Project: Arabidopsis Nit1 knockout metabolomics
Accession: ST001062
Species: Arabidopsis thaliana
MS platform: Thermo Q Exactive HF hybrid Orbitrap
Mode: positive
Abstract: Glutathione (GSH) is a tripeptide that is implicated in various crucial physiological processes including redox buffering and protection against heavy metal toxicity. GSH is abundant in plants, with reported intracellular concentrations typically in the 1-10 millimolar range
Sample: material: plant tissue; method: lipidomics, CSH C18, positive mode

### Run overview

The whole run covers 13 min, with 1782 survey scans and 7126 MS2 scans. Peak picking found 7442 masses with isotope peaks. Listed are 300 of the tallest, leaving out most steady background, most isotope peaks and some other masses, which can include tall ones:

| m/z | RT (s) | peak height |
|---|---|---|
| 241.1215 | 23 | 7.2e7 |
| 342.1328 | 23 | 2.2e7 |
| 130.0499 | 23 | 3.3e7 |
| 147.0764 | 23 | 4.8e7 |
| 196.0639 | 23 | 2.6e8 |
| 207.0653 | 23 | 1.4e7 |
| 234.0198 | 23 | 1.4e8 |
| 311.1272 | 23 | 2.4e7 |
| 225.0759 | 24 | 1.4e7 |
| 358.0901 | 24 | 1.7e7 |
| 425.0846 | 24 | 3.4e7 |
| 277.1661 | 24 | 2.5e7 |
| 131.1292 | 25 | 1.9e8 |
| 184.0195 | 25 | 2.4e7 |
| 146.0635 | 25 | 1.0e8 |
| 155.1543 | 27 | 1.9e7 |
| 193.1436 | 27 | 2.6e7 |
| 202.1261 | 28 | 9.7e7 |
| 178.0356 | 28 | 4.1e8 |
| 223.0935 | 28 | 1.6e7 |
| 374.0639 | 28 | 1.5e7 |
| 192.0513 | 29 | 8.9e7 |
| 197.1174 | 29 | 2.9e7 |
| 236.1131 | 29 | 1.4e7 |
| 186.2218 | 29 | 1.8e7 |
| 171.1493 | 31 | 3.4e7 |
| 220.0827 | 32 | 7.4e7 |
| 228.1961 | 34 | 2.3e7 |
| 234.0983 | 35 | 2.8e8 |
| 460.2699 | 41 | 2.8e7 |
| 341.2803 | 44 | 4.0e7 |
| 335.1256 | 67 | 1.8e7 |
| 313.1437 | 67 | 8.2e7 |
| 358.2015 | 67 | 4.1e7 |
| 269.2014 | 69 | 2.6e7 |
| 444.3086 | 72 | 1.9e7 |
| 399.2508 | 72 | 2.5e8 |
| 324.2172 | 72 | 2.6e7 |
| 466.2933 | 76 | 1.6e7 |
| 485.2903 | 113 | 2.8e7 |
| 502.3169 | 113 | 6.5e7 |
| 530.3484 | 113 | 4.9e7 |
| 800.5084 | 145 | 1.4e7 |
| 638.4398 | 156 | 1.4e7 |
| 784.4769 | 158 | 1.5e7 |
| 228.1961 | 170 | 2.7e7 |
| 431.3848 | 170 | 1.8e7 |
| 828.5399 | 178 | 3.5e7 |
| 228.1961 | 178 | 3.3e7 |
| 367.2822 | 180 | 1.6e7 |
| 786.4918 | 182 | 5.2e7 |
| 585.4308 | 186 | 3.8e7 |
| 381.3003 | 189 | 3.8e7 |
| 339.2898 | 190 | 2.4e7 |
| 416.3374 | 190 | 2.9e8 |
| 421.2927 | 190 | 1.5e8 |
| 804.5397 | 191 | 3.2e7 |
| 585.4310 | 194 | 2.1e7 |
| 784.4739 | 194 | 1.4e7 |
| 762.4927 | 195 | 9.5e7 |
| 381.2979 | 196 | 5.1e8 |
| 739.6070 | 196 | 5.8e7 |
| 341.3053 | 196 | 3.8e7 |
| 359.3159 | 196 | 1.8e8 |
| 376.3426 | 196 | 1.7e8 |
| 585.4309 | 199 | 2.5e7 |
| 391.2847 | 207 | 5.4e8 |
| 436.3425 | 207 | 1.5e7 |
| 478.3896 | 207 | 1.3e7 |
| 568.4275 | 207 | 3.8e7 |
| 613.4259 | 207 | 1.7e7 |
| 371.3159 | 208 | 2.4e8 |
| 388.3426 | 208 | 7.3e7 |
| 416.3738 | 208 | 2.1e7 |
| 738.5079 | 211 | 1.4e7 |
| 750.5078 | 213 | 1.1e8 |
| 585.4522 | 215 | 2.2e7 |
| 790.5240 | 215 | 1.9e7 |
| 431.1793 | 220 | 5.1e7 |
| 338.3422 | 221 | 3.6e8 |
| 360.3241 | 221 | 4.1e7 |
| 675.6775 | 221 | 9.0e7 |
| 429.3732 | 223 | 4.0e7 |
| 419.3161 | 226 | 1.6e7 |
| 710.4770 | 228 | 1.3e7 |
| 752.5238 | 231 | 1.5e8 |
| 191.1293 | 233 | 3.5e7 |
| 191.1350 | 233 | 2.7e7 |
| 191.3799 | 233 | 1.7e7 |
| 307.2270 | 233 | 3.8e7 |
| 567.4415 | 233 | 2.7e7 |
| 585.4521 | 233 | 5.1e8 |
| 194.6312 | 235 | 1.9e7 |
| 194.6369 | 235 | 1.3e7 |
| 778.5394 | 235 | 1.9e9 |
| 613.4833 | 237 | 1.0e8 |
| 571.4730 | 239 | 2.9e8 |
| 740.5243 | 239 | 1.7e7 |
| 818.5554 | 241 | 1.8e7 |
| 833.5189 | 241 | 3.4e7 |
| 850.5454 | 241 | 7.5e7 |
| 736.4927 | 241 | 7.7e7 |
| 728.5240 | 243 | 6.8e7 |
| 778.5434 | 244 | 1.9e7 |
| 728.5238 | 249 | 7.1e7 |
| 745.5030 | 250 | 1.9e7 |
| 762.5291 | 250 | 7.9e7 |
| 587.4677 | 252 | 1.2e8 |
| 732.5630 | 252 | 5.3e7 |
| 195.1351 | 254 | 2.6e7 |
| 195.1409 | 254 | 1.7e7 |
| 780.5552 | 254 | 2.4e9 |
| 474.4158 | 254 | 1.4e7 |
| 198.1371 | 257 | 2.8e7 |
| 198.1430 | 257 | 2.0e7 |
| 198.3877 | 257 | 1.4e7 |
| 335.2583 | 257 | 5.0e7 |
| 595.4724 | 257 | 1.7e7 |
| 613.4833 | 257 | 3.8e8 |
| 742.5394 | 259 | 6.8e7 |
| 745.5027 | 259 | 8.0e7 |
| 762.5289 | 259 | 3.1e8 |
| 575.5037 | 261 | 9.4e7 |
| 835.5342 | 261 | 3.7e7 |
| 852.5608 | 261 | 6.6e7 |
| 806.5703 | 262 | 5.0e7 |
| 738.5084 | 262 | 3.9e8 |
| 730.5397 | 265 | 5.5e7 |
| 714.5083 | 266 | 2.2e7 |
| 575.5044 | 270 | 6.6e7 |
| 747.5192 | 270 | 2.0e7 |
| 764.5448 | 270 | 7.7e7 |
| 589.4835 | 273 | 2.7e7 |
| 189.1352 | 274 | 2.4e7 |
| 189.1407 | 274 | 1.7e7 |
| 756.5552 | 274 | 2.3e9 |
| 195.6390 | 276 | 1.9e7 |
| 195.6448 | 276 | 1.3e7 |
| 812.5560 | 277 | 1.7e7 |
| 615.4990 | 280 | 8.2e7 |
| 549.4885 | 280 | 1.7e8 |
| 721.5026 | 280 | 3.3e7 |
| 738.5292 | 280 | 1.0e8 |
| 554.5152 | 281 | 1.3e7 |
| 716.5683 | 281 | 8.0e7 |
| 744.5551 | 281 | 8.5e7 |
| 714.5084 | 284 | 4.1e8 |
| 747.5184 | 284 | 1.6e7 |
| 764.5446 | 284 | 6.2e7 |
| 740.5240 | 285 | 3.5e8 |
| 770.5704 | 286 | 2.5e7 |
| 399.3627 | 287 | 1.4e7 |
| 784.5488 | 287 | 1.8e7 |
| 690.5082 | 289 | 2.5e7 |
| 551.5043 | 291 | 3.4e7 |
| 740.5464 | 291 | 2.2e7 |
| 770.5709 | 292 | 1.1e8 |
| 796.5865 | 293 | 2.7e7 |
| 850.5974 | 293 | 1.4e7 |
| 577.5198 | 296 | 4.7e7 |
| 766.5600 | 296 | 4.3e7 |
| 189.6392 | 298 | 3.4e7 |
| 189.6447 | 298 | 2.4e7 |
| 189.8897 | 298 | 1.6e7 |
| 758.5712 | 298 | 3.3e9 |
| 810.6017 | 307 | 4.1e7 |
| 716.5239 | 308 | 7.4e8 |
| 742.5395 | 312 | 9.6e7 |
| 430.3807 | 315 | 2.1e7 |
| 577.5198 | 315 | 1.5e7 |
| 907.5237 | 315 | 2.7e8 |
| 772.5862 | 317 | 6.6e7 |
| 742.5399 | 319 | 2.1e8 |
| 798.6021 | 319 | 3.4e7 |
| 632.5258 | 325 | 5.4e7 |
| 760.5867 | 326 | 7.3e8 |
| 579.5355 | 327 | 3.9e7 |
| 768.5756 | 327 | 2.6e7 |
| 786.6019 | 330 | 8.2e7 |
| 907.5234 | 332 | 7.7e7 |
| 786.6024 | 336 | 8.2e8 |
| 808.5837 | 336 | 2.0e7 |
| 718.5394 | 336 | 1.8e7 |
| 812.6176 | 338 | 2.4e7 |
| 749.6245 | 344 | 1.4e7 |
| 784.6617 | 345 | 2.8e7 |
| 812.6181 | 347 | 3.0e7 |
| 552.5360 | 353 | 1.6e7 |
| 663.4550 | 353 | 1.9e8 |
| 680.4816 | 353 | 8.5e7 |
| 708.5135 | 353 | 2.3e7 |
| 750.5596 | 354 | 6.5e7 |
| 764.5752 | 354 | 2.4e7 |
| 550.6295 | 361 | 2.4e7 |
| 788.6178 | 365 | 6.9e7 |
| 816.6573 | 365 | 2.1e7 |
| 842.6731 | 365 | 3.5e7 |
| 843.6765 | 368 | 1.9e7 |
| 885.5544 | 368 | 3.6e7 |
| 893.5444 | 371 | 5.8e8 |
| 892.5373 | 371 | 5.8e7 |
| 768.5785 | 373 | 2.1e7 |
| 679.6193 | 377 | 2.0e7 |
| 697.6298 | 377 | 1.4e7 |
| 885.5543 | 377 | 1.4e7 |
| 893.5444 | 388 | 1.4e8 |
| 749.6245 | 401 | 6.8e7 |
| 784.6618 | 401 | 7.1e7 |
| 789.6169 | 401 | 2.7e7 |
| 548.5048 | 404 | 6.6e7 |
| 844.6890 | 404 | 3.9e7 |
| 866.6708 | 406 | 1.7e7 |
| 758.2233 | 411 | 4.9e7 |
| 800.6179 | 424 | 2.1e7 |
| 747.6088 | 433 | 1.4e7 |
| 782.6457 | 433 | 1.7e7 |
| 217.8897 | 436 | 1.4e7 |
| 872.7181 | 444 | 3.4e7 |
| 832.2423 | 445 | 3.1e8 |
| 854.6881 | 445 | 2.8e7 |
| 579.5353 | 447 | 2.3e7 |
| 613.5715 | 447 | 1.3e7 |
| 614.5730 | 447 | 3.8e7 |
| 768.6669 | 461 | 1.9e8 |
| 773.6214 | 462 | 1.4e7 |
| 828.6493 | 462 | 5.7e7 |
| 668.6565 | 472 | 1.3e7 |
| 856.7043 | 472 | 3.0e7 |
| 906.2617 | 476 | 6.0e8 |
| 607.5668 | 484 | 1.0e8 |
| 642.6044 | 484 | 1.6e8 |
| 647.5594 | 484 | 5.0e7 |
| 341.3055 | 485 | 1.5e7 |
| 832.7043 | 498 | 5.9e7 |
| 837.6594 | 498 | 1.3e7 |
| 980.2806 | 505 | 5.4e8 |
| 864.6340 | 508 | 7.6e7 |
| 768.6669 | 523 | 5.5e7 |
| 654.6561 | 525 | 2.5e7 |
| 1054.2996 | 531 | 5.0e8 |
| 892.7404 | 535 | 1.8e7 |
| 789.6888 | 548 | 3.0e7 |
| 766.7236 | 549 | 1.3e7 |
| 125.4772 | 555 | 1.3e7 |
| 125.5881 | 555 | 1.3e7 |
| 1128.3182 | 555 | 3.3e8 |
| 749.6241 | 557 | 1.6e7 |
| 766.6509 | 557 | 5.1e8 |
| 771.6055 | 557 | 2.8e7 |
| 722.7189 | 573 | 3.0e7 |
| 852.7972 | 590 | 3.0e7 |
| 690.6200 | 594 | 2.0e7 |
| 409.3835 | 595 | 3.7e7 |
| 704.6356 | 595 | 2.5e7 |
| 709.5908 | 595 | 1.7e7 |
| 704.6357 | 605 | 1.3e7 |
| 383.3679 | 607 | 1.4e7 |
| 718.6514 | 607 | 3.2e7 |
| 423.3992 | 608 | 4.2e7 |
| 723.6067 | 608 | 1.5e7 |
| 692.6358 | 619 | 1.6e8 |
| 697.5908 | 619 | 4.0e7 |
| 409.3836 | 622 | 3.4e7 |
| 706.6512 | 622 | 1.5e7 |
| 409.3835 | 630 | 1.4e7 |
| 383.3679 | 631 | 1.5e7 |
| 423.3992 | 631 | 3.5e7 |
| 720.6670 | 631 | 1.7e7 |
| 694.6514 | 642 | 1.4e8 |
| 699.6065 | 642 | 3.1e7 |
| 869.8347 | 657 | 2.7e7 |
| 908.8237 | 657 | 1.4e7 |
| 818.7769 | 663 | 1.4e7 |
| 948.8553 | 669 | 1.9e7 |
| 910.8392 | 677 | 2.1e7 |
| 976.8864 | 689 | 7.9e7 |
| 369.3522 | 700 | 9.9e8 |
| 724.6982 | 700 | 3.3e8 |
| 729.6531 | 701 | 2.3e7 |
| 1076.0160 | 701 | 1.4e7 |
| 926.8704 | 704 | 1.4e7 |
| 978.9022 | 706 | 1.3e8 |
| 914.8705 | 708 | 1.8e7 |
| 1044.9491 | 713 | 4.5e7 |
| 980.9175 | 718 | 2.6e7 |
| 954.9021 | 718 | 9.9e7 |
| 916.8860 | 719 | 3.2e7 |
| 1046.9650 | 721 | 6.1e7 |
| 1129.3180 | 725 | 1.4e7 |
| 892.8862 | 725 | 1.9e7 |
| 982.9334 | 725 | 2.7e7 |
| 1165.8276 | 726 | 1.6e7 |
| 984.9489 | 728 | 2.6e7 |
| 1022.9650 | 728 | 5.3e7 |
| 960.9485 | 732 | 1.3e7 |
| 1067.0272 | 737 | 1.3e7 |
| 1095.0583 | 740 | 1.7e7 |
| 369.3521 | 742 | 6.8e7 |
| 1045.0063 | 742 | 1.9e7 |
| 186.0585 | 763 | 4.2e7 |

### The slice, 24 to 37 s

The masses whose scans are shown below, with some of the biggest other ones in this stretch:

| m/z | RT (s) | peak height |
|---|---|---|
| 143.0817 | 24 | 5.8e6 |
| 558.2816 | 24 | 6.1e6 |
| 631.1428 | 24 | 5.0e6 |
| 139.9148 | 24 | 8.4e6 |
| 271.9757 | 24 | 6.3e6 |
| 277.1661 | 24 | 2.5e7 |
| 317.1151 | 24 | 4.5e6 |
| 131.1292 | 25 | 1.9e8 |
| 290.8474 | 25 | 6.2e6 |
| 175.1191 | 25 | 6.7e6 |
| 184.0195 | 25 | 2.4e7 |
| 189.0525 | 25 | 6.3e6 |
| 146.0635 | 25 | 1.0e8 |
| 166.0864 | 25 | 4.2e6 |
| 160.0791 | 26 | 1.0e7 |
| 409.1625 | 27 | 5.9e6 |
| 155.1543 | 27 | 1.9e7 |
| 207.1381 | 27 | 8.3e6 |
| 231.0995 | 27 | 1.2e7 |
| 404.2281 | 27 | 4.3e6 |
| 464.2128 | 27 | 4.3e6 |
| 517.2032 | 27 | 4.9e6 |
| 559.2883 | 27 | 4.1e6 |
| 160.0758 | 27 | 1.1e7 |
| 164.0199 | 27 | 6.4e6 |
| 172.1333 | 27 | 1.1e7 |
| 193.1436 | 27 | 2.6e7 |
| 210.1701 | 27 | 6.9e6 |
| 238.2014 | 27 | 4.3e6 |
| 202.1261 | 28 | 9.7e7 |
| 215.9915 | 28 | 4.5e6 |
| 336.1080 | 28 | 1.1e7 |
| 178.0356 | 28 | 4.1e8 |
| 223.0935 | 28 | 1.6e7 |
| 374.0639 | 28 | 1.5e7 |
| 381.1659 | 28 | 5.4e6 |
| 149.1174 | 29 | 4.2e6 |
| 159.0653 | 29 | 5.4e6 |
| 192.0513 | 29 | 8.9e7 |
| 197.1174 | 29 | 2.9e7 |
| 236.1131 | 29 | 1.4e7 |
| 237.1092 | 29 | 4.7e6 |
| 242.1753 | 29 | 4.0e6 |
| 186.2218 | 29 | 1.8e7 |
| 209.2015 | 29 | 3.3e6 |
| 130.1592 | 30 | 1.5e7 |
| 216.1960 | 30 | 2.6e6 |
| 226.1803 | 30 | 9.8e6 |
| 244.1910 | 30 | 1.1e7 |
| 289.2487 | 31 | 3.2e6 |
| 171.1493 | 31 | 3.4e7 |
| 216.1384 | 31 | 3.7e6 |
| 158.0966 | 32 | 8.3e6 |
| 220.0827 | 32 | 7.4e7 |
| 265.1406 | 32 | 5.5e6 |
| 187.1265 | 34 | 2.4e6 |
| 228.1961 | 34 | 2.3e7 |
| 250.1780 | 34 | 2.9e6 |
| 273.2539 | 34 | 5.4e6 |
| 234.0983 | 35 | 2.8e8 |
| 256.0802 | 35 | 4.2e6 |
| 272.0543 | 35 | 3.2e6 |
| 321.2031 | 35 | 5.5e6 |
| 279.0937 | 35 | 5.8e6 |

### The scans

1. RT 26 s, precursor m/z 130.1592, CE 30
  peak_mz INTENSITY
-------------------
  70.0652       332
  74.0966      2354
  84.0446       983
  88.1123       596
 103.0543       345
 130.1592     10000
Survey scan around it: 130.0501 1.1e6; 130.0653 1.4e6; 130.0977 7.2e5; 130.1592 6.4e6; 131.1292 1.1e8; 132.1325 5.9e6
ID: The ion is C8H20N+. Likely class: Organonitrogen compounds. Possibly formed in the source.
Peak formulas, by exact mass: 74.0966 = C4H12N+ (loss of C4H8) | 88.1123 = C5H14N+ (loss of C3H6) | 130.1592 = precursor

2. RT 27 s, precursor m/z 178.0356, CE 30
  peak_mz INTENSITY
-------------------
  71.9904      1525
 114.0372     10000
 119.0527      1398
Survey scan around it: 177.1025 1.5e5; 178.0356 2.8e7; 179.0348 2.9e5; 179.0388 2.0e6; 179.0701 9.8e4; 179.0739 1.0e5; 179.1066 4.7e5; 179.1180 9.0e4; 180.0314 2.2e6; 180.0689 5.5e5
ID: The ion is C6H12NOS2+. Likely class: Sulfoxides. Possibly formed in the source.
Peak formulas, by exact mass: 71.9904 = C2H2NS+ | 114.0372 = C5H8NS+ (loss of CH4OS) | 119.0527 = C5H11OS+ (loss of CHNS)

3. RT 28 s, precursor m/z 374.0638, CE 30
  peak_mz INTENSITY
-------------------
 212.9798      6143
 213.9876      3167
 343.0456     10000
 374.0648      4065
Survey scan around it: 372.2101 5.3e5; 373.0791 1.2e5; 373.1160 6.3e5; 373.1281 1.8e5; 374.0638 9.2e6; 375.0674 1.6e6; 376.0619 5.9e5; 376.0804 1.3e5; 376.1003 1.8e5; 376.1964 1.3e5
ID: The ion is C16H17KNO7+. This ion alone may not settle the call.
Peak formulas, by exact mass: 212.9798 = C6H6KO6+ | 343.0456 = C15H14KNO6+• | 374.0648 = precursor

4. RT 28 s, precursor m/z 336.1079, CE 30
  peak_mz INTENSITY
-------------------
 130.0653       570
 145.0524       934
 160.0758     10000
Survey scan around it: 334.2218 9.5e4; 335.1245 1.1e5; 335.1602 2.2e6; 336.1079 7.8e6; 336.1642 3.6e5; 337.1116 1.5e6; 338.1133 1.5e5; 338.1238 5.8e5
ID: [M+H]+ of C16H17NO7; a weak lead is COn1cc(CC2(O)C(=O)OC3C(O)COC32O)c2ccccc21 or something close to it.
Peak formulas, by exact mass: 130.0653 = C9H8N+ | 160.0758 = C10H10NO+

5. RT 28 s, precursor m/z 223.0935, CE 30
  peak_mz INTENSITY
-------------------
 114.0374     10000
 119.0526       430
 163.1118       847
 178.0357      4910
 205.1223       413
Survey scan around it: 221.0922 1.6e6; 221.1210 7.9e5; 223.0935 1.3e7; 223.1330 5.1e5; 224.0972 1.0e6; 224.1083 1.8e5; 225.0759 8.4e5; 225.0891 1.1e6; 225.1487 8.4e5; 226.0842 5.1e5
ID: Likely formula C8H18N2OS2 ([M+H]+, ion C8H19N2OS2+).
Candidates for C8H18N2OS2 [M+H]+, with the chance of each: 0.20 CN(C)C(=S)NCCCC[S+](C)[O-] (in silico) | 0.80 something else
Peak formulas, by exact mass: 114.0374 = C5H8NS+ | 119.0526 = C5H11OS+ | 178.0357 = C6H12NOS2+ (loss of C2H7N)

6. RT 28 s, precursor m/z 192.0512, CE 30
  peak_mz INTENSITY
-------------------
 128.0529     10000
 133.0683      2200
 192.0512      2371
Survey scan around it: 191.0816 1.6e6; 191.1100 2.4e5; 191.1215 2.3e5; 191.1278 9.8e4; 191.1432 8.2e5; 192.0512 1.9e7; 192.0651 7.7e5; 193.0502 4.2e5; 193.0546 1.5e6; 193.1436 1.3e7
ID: [M+H]+ of C7H13NOS2, probably 1-isothiocyanato-5-(methylsulfinyl)pentane, C[S+]([O-])CCCCCN=C=S. Likely class: Sulfoxides.
Candidates for C7H13NOS2 [M+H]+, with the chance of each: 0.74 1-isothiocyanato-5-(methylsulfinyl)pentane, C[S+]([O-])CCCCCN=C=S | 0.26 something else
Peak formulas, by exact mass: 128.0529 = C6H10NS+ (*CCCCCN=C=S) | 133.0683 = C6H13OS+ (*CCCCC[S+](C)[O-]) | 192.0512 = precursor

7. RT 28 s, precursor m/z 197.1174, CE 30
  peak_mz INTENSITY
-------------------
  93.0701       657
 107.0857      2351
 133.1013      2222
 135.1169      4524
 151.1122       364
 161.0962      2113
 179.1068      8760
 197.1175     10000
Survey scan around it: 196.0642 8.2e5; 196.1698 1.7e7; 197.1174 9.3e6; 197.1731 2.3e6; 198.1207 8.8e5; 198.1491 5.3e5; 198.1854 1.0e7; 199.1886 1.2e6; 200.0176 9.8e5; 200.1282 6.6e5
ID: Neutral formula C11H16O3 ([M+H]+); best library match Loliolide, SMILES CC1(C)CC(O)CC2(C)OC(=O)C=C12. Compound class: Organoheterocyclic compounds / Benzofurans.
Peak formulas, by exact mass: 93.0701 = C7H9+ | 107.0857 = C8H11+ (loss of C3H6O3) | 133.1013 = C10H13+ (loss of CH2O2 + H2O) | 135.1169 = C10H15+ (loss of CH2O3) | 151.1122 = C10H15O+ (loss of CH2O2) | 161.0962 = C11H13O+ (loss of 2 H2O) | 179.1068 = C11H15O2+ (loss of H2O) | 197.1175 = precursor

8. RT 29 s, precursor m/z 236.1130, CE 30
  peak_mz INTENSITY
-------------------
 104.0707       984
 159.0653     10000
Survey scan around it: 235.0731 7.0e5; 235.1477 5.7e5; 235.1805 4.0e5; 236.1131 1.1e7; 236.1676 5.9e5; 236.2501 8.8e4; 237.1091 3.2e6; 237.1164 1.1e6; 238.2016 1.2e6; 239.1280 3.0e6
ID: [M+NH4]+ of C9H14O6, probably triacetin, CC(=O)OCC(COC(C)=O)OC(C)=O.
Candidates for C9H14O6 [M+NH4]+, with the chance of each: 0.81 triacetin, CC(=O)OCC(COC(C)=O)OC(C)=O | 0.04 1,1-diacetyloxypropan-2-yl acetate, CC(=O)OC(C)C(OC(C)=O)OC(C)=O | 0.15 something else
Peak formulas, by exact mass: 159.0653 = C7H11O4+ (loss of C2H7NO2)

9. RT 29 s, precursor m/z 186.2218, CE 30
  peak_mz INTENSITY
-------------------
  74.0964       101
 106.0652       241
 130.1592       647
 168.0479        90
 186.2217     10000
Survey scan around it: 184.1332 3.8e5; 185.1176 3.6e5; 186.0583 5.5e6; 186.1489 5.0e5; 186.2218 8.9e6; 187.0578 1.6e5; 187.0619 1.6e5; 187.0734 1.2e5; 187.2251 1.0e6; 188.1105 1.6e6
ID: The ion is C12H28N+. Likely class: Organonitrogen compounds.
Peak formulas, by exact mass: 74.0964 = C4H12N+ | 130.1592 = C8H20N+ (loss of C4H8) | 186.2217 = precursor

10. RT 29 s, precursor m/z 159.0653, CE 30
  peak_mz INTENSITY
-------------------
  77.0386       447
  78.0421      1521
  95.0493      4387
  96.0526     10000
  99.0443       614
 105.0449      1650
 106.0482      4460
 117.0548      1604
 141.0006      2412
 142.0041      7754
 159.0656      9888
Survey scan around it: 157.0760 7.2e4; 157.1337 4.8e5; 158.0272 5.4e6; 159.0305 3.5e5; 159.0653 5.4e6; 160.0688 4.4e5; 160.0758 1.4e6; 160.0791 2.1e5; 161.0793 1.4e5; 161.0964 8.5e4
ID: Comes out with scan 8, whose fragments include this mass, so it may be a piece broken off in the ion source. From this scan alone: Tentative composition C7H11O4+. Possibly formed in the source. Some main peaks are unassigned, so the spectrum may be mixed.

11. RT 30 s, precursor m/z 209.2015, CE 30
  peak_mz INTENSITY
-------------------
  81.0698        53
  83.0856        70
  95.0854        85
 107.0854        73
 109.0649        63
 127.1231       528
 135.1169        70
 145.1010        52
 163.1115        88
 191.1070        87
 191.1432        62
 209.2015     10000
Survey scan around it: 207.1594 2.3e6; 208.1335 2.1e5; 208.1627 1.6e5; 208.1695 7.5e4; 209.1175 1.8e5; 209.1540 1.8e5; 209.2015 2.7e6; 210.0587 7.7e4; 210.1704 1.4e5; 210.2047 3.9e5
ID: Likely formula C13H24N2 ([M+H]+, ion C13H25N2+).
Peak formulas, by exact mass: 81.0698 = C6H9+ | 83.0856 = C6H11+ | 95.0854 = C7H11+ | 107.0854 = C8H11+ | 127.1231 = C7H15N2+ (loss of C6H10) | 135.1169 = C10H15+ (loss of C3H10N2) | 209.2015 = precursor

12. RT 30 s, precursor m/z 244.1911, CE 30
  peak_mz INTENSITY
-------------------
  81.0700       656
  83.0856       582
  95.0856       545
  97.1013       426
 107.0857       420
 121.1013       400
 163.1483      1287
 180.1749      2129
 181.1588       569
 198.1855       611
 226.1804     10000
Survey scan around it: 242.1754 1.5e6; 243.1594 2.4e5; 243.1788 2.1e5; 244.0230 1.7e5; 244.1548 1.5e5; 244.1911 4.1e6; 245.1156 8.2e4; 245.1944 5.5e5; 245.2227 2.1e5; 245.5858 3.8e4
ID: Likely formula C13H25NO3 ([M+H]+, ion C13H26NO3+). Likely class: Fatty Acyls.
Candidates for C13H25NO3 [M+H]+, with the chance of each: 0.21 13-amino-13-oxotridecanoic acid, NC(=O)CCCCCCCCCCCC(=O)O (in silico) | 0.79 something else
Peak formulas, by exact mass: 81.0700 = C6H9+ | 83.0856 = C6H11+ | 95.0856 = C7H11+ | 97.1013 = C7H13+ | 107.0857 = C8H11+ | 121.1013 = C9H13+ | 163.1483 = C12H19+ | 180.1749 = C12H22N+ (loss of CH2O2 + H2O) | 181.1588 = C12H21O+ (loss of CH5NO2) | 198.1855 = C12H24NO+ (loss of CH2O2) | 226.1804 = C13H24NO2+ (loss of H2O)

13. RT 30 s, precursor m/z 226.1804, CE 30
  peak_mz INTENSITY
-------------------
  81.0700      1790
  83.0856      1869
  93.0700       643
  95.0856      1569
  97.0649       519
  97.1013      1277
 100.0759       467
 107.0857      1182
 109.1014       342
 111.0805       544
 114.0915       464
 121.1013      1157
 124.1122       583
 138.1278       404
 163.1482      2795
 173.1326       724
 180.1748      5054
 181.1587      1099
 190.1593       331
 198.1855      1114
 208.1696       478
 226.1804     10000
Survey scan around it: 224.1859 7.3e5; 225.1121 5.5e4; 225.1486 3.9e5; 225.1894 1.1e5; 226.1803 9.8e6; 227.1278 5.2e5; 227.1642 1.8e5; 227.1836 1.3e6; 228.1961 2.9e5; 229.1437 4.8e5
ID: Comes out with scan 12, and together they fit one molecule, C13H25NO3, as [M+H]+ there and [M+H-H2O]+ here. The ion is then C13H24NO2+.
Peak formulas, by exact mass: 81.0700 = C6H9+ | 83.0856 = C6H11+ | 93.0700 = C7H9+ | 95.0856 = C7H11+ | 97.0649 = C6H9O+ | 97.1013 = C7H13+ | 100.0759 = C5H10NO+ | 107.0857 = C8H11+ | 109.1014 = C8H13+ | 111.0805 = C7H11O+ | 114.0915 = C6H12NO+ | 121.1013 = C9H13+ | 124.1122 = C8H14N+ | 138.1278 = C9H16N+ (loss of C4H8O2) | 163.1482 = C12H19+ (loss of CH5NO2) | 173.1326 = C13H17+ (loss of 2 H2O + NH3) | 180.1748 = C12H22N+ (loss of CH2O2) | 181.1587 = C12H21O+ (loss of CH3NO) | 190.1593 = C13H20N+ (loss of 2 H2O) | 208.1696 = C13H22NO+ (loss of H2O) | 226.1804 = precursor

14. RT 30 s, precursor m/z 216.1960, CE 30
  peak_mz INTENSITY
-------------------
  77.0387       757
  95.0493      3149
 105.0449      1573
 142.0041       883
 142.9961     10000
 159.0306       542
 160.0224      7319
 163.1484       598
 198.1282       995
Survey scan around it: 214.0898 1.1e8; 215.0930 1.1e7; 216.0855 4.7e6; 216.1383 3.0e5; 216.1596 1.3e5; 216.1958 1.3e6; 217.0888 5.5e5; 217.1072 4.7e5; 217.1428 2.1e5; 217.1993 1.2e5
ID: The ion is C12H26NO2+. This scan alone may not settle the call. Some main peaks are unassigned, so the spectrum may be mixed. The spectrum may be mixed.

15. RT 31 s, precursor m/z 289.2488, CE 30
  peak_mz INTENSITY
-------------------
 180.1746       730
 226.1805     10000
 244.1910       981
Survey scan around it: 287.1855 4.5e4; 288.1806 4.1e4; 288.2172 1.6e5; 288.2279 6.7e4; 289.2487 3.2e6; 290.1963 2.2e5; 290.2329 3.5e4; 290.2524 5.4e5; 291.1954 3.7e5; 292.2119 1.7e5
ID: Tentative composition C15H33N2O3+.
Peak formulas, by exact mass: 180.1746 = C12H22N+ | 226.1805 = C13H24NO2+ | 244.1910 = C13H26NO3+ (loss of C2H7N)

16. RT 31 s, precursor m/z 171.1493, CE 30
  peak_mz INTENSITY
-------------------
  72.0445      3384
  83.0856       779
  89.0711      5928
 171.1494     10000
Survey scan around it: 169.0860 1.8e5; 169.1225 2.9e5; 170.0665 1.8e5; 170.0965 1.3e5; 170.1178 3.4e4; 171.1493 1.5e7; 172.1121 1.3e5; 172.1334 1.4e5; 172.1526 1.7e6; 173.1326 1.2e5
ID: Likely formula C9H18N2O ([M+H]+, ion C9H19N2O+).
Candidates for C9H18N2O [M+H]+, with the chance of each: 0.28 3-Cyclohexyl-1,1-dimethylurea, CN(C)C(=O)NC1CCCCC1 | 0.72 something else
Peak formulas, by exact mass: 72.0445 = C3H6NO+ (loss of C6H13N) | 83.0856 = C6H11+ (loss of C3H8N2O) | 89.0711 = C3H9N2O+ (loss of C6H10) | 171.1494 = precursor

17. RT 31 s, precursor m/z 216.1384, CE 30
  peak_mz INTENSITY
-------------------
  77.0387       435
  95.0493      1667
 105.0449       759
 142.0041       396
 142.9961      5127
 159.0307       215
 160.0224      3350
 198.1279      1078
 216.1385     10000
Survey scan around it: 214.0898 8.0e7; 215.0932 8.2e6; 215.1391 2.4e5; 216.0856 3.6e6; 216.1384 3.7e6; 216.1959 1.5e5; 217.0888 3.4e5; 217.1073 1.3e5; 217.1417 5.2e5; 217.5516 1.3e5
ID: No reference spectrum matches. No formula scored well. By mass alone: 95.0493 C6H7O+, 77.0387 C6H5+. The spectrum may be mixed.

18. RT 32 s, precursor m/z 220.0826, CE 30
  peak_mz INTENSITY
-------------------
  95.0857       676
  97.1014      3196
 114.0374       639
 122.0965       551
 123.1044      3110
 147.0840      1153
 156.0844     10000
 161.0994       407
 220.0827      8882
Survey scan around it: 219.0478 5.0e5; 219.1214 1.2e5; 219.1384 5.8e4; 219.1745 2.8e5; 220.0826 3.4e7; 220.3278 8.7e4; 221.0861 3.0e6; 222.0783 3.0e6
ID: Level 3: C9H17NOS2 | [M+H]+ | 7-Methylsulfinylheptyl isothiocyanate or isomer | CS(=O)CCCCCCCN=C=S. (Organosulfur compounds / Sulfoxides).
Peak formulas, by exact mass: 95.0857 = C7H11+ | 97.1014 = C7H13+ | 114.0374 = C5H8NS+ | 122.0965 = C8H12N+ | 147.0840 = C7H15OS+ (loss of C2H3NS) | 156.0844 = C8H14NS+ (loss of CH4OS) | 220.0827 = precursor

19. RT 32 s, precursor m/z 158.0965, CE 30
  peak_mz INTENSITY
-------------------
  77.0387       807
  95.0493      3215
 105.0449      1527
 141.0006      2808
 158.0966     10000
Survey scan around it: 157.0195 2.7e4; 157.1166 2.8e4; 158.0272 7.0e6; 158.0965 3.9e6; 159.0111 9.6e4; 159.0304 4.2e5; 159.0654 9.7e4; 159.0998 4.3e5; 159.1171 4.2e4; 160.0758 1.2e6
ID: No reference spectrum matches. No formula scored well. By mass alone: 77.0387 C6H5+. The spectrum may be mixed.

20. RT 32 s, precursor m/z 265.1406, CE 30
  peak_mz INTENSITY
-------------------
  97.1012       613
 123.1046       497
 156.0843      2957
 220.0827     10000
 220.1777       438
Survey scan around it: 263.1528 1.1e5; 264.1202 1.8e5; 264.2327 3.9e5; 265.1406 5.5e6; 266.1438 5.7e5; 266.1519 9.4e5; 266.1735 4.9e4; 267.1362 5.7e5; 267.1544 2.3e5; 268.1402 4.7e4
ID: Tentative composition C11H25N2OS2+. This ion alone may not settle the call.
Peak formulas, by exact mass: 97.1012 = C7H13+ | 156.0843 = C8H14NS+ | 220.0827 = C9H18NOS2+ (loss of C2H7N)

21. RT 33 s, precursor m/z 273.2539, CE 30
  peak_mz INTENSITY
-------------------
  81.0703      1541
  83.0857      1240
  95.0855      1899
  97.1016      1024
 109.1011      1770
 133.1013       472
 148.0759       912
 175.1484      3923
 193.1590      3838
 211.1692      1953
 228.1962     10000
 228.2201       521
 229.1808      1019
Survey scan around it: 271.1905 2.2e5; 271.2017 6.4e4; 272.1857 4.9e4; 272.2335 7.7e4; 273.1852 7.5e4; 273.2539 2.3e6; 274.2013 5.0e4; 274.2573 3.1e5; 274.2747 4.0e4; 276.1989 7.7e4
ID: Tentative composition C15H33N2O2+. This ion alone may not settle the call.
Peak formulas, by exact mass: 81.0703 = C6H9+ | 83.0857 = C6H11+ | 95.0855 = C7H11+ | 97.1016 = C7H13+ | 109.1011 = C8H13+ | 133.1013 = C10H13+ | 228.1962 = C13H26NO2+ (loss of C2H7N)

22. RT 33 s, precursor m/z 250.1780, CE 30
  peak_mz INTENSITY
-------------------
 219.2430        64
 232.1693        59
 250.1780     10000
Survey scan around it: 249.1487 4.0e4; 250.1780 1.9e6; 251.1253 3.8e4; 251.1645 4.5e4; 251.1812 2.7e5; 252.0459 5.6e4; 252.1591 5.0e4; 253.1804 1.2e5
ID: The ion is C13H25NNaO2+. This ion alone may not settle the call.

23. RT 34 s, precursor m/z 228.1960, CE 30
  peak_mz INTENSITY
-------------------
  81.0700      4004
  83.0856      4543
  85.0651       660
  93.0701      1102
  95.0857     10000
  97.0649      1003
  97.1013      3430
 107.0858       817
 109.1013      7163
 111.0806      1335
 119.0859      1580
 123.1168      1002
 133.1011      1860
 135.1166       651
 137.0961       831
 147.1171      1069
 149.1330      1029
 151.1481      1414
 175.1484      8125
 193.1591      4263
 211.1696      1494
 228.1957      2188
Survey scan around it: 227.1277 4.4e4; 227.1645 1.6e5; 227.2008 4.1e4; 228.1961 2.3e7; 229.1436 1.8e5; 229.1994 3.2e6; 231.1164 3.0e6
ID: The ion is C13H26NO2+. Likely class: Fatty Acyls.
Peak formulas, by exact mass: 81.0700 = C6H9+ | 83.0856 = C6H11+ | 85.0651 = C5H9O+ | 93.0701 = C7H9+ | 95.0857 = C7H11+ | 97.0649 = C6H9O+ | 97.1013 = C7H13+ | 107.0858 = C8H11+ | 109.1013 = C8H13+ | 111.0806 = C7H11O+ | 119.0859 = C9H11+ | 123.1168 = C9H15+ | 133.1011 = C10H13+ | 135.1166 = C10H15+ | 147.1171 = C11H15+ | 149.1330 = C11H17+ | 151.1481 = C11H19+ (loss of C2H7NO2) | 175.1484 = C13H19+ (loss of 2 H2O + NH3) | 193.1591 = C13H21O+ (loss of H2O + NH3) | 211.1696 = C13H23O2+ (loss of NH3) | 228.1957 = precursor

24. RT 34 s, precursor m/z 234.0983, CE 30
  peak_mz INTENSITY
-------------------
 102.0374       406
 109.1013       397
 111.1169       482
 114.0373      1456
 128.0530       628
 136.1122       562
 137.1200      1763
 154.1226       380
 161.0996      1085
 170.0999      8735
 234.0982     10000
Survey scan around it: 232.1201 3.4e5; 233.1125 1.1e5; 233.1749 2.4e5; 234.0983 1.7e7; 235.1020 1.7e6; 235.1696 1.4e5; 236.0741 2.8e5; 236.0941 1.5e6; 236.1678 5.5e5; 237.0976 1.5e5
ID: Formula C10H19NOS2, ion [M+H]+. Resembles 1-isothiocyanato-8-methanesulfinyloctane (C(CCCCCCS(C)=O)CN=C=S) but not peak for peak; possibly an isomer. Compound class: Sulfoxides.
Peak formulas, by exact mass: 114.0373 = C5H8NS+ | 128.0530 = C6H10NS+ | 136.1122 = C9H14N+ | 161.0996 = C8H17OS+ (loss of C2H3NS) | 170.0999 = C9H16NS+ (loss of CH4OS) | 234.0982 = precursor

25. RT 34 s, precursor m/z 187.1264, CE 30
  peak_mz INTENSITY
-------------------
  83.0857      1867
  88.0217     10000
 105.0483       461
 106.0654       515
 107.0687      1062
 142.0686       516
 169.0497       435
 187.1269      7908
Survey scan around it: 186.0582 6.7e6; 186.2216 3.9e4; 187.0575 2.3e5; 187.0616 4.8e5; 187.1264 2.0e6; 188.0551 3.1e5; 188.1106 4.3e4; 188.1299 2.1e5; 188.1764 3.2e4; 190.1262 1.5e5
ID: [M+H]+ of C9H18N2S, probably 3-cyclohexyl-1,1-dimethylthiourea, CN(C)C(=S)NC1CCCCC1.
Candidates for C9H18N2S [M+H]+, with the chance of each: 0.74 3-cyclohexyl-1,1-dimethylthiourea, CN(C)C(=S)NC1CCCCC1 | 0.26 something else
Peak formulas, by exact mass: 83.0857 = C6H11+ (*C1CCCCC1) | 88.0217 = C3H6NS+ (loss of C6H13N) | 105.0483 = C3H9N2S+ (loss of C6H10) | 142.0686 = C7H12NS+ (loss of C2H7N) | 187.1269 = precursor

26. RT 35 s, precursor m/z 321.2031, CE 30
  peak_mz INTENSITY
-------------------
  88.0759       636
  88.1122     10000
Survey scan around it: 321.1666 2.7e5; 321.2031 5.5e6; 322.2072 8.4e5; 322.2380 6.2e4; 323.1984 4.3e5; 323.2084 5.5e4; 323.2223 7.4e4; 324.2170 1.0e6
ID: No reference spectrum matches. Candidate ion formulas, none certain: C14H29N2O6+, score 0.28; C15H33N2OS2+, score 0.10. By mass alone: 88.1122 C5H14N+, 88.0759 C4H10NO+.

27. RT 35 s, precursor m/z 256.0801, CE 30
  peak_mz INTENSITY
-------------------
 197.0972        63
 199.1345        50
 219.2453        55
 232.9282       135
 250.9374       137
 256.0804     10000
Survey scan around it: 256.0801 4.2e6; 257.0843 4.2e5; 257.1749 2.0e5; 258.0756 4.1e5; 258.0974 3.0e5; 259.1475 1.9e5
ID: Appears at about the same time as scan 24, and the two masses fit one molecule, C10H19NOS2, as [M+H]+ there and [M+Na]+ here. That would make the ion C10H19NNaOS2+.

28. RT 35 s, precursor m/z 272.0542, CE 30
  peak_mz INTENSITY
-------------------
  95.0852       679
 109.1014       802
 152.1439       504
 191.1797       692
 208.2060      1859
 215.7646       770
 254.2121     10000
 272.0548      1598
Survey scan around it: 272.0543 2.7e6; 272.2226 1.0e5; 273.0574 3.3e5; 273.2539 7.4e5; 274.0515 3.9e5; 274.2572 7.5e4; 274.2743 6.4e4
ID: Elutes with scan 24, and together they fit one molecule, C10H19NOS2, as [M+H]+ there and [M+K]+ here. So this ion is probably C10H19KNOS2+.

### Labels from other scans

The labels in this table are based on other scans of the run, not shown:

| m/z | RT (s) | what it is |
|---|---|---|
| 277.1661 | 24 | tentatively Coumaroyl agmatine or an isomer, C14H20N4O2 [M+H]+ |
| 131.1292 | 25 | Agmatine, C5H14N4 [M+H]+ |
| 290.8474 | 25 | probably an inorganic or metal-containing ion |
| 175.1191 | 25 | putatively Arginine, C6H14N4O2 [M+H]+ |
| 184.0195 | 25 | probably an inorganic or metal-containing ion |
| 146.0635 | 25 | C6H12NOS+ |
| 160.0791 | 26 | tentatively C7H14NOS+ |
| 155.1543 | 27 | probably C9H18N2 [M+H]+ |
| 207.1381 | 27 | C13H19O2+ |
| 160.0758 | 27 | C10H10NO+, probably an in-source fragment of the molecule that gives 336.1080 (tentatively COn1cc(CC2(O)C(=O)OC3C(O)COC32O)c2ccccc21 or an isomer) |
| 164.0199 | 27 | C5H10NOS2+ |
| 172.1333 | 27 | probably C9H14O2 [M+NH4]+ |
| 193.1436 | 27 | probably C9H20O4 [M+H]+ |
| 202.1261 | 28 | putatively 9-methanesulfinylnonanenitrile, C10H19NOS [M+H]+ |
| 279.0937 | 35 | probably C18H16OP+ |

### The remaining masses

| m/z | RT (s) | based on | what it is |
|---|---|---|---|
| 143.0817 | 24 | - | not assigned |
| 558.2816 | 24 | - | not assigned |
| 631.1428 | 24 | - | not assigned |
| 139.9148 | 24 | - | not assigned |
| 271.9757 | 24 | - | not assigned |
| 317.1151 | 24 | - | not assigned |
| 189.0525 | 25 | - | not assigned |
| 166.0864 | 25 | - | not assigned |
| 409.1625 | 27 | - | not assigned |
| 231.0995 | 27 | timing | probably [M+K]+ of the molecule that gives 193.1436 (C9H20O4) |
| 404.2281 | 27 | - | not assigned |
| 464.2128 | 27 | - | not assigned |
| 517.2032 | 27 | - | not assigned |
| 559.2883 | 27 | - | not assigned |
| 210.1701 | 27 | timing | probably [M+NH4]+ of the molecule that gives 193.1436 (C9H20O4) |
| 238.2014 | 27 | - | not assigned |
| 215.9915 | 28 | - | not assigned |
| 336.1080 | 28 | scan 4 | tentatively COn1cc(CC2(O)C(=O)OC3C(O)COC32O)c2ccccc21 or an isomer, C16H17NO7 [M+H]+ |
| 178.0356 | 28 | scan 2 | C6H12NOS2+ |
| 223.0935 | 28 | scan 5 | probably C8H18N2OS2 [M+H]+ |
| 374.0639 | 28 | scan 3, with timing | probably [M+K]+ of the molecule that gives 336.1080 (tentatively COn1cc(CC2(O)C(=O)OC3C(O)COC32O)c2ccccc21 or an isomer) |
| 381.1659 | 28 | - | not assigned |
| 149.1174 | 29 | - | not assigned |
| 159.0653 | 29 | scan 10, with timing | C7H11O4+, probably an in-source fragment of the molecule that gives 236.1131 (likely triacetin) |
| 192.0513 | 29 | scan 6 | likely 1-isothiocyanato-5-(methylsulfinyl)pentane, C7H13NOS2 [M+H]+ |
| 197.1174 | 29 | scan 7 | putatively Loliolide, C11H16O3 [M+H]+ |
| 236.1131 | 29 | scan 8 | likely triacetin, C9H14O6 [M+NH4]+ |
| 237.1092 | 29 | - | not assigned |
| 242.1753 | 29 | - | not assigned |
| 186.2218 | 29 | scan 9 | C12H28N+ |
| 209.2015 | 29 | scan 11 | probably C13H24N2 [M+H]+ |
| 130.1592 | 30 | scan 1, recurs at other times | C8H20N+ (perhaps background, or a peak's tail) |
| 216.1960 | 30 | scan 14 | probably C12H26NO2+ (the spectrum may be mixed) |
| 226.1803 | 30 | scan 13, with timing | probably [M+H-H2O]+ of the molecule that gives 244.1910 (C13H25NO3) |
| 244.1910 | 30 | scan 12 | probably C13H25NO3 [M+H]+ |
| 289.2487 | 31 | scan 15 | tentatively C15H33N2O3+ |
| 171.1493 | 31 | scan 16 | probably C9H18N2O [M+H]+ |
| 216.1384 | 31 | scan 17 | not assigned |
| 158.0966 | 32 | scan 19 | not assigned |
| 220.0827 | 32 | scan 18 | tentatively 7-Methylsulfinylheptyl isothiocyanate or an isomer, C9H17NOS2 [M+H]+ |
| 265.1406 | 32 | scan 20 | tentatively C11H25N2OS2+ |
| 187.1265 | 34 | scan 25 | likely 3-cyclohexyl-1,1-dimethylthiourea, C9H18N2S [M+H]+ |
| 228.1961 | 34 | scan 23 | C13H26NO2+ |
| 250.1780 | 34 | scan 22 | probably C13H25NNaO2+ |
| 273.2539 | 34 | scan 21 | tentatively C15H33N2O2+ |
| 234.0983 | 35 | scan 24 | tentatively 1-isothiocyanato-8-methanesulfinyloctane or an isomer, C10H19NOS2 [M+H]+ |
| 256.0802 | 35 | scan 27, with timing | probably [M+Na]+ of the molecule that gives 234.0983 (tentatively 1-isothiocyanato-8-methanesulfinyloctane or an isomer) |
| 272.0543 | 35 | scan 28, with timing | probably [M+K]+ of the molecule that gives 234.0983 (tentatively 1-isothiocyanato-8-methanesulfinyloctane or an isomer) |
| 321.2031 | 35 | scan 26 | not assigned |

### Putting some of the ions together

- At 27 s, 3 masses probably come from one molecule, C9H20O4: 193.1436 [M+H]+, 210.1701 [M+NH4]+ and 231.0995 [M+K]+.
- At 28 s, 3 masses probably come from one molecule, tentatively COn1cc(CC2(O)C(=O)OC3C(O)COC32O)c2ccccc21 or an isomer (C16H17NO7): 336.1080 [M+H]+, 374.0639 [M+K]+ and 160.0758 fragment.
- At 29 s, 2 masses probably come from one molecule, likely triacetin (C9H14O6): 236.1131 [M+NH4]+ and 159.0653 fragment.
- At 30 s, 2 masses probably come from one molecule, C13H25NO3: 244.1910 [M+H]+ and 226.1803 [M+H-H2O]+.
- At 35 s, 3 masses probably come from one molecule, tentatively 1-isothiocyanato-8-methanesulfinyloctane or an isomer (C10H19NOS2): 234.0983 [M+H]+, 256.0802 [M+Na]+ and 272.0543 [M+K]+.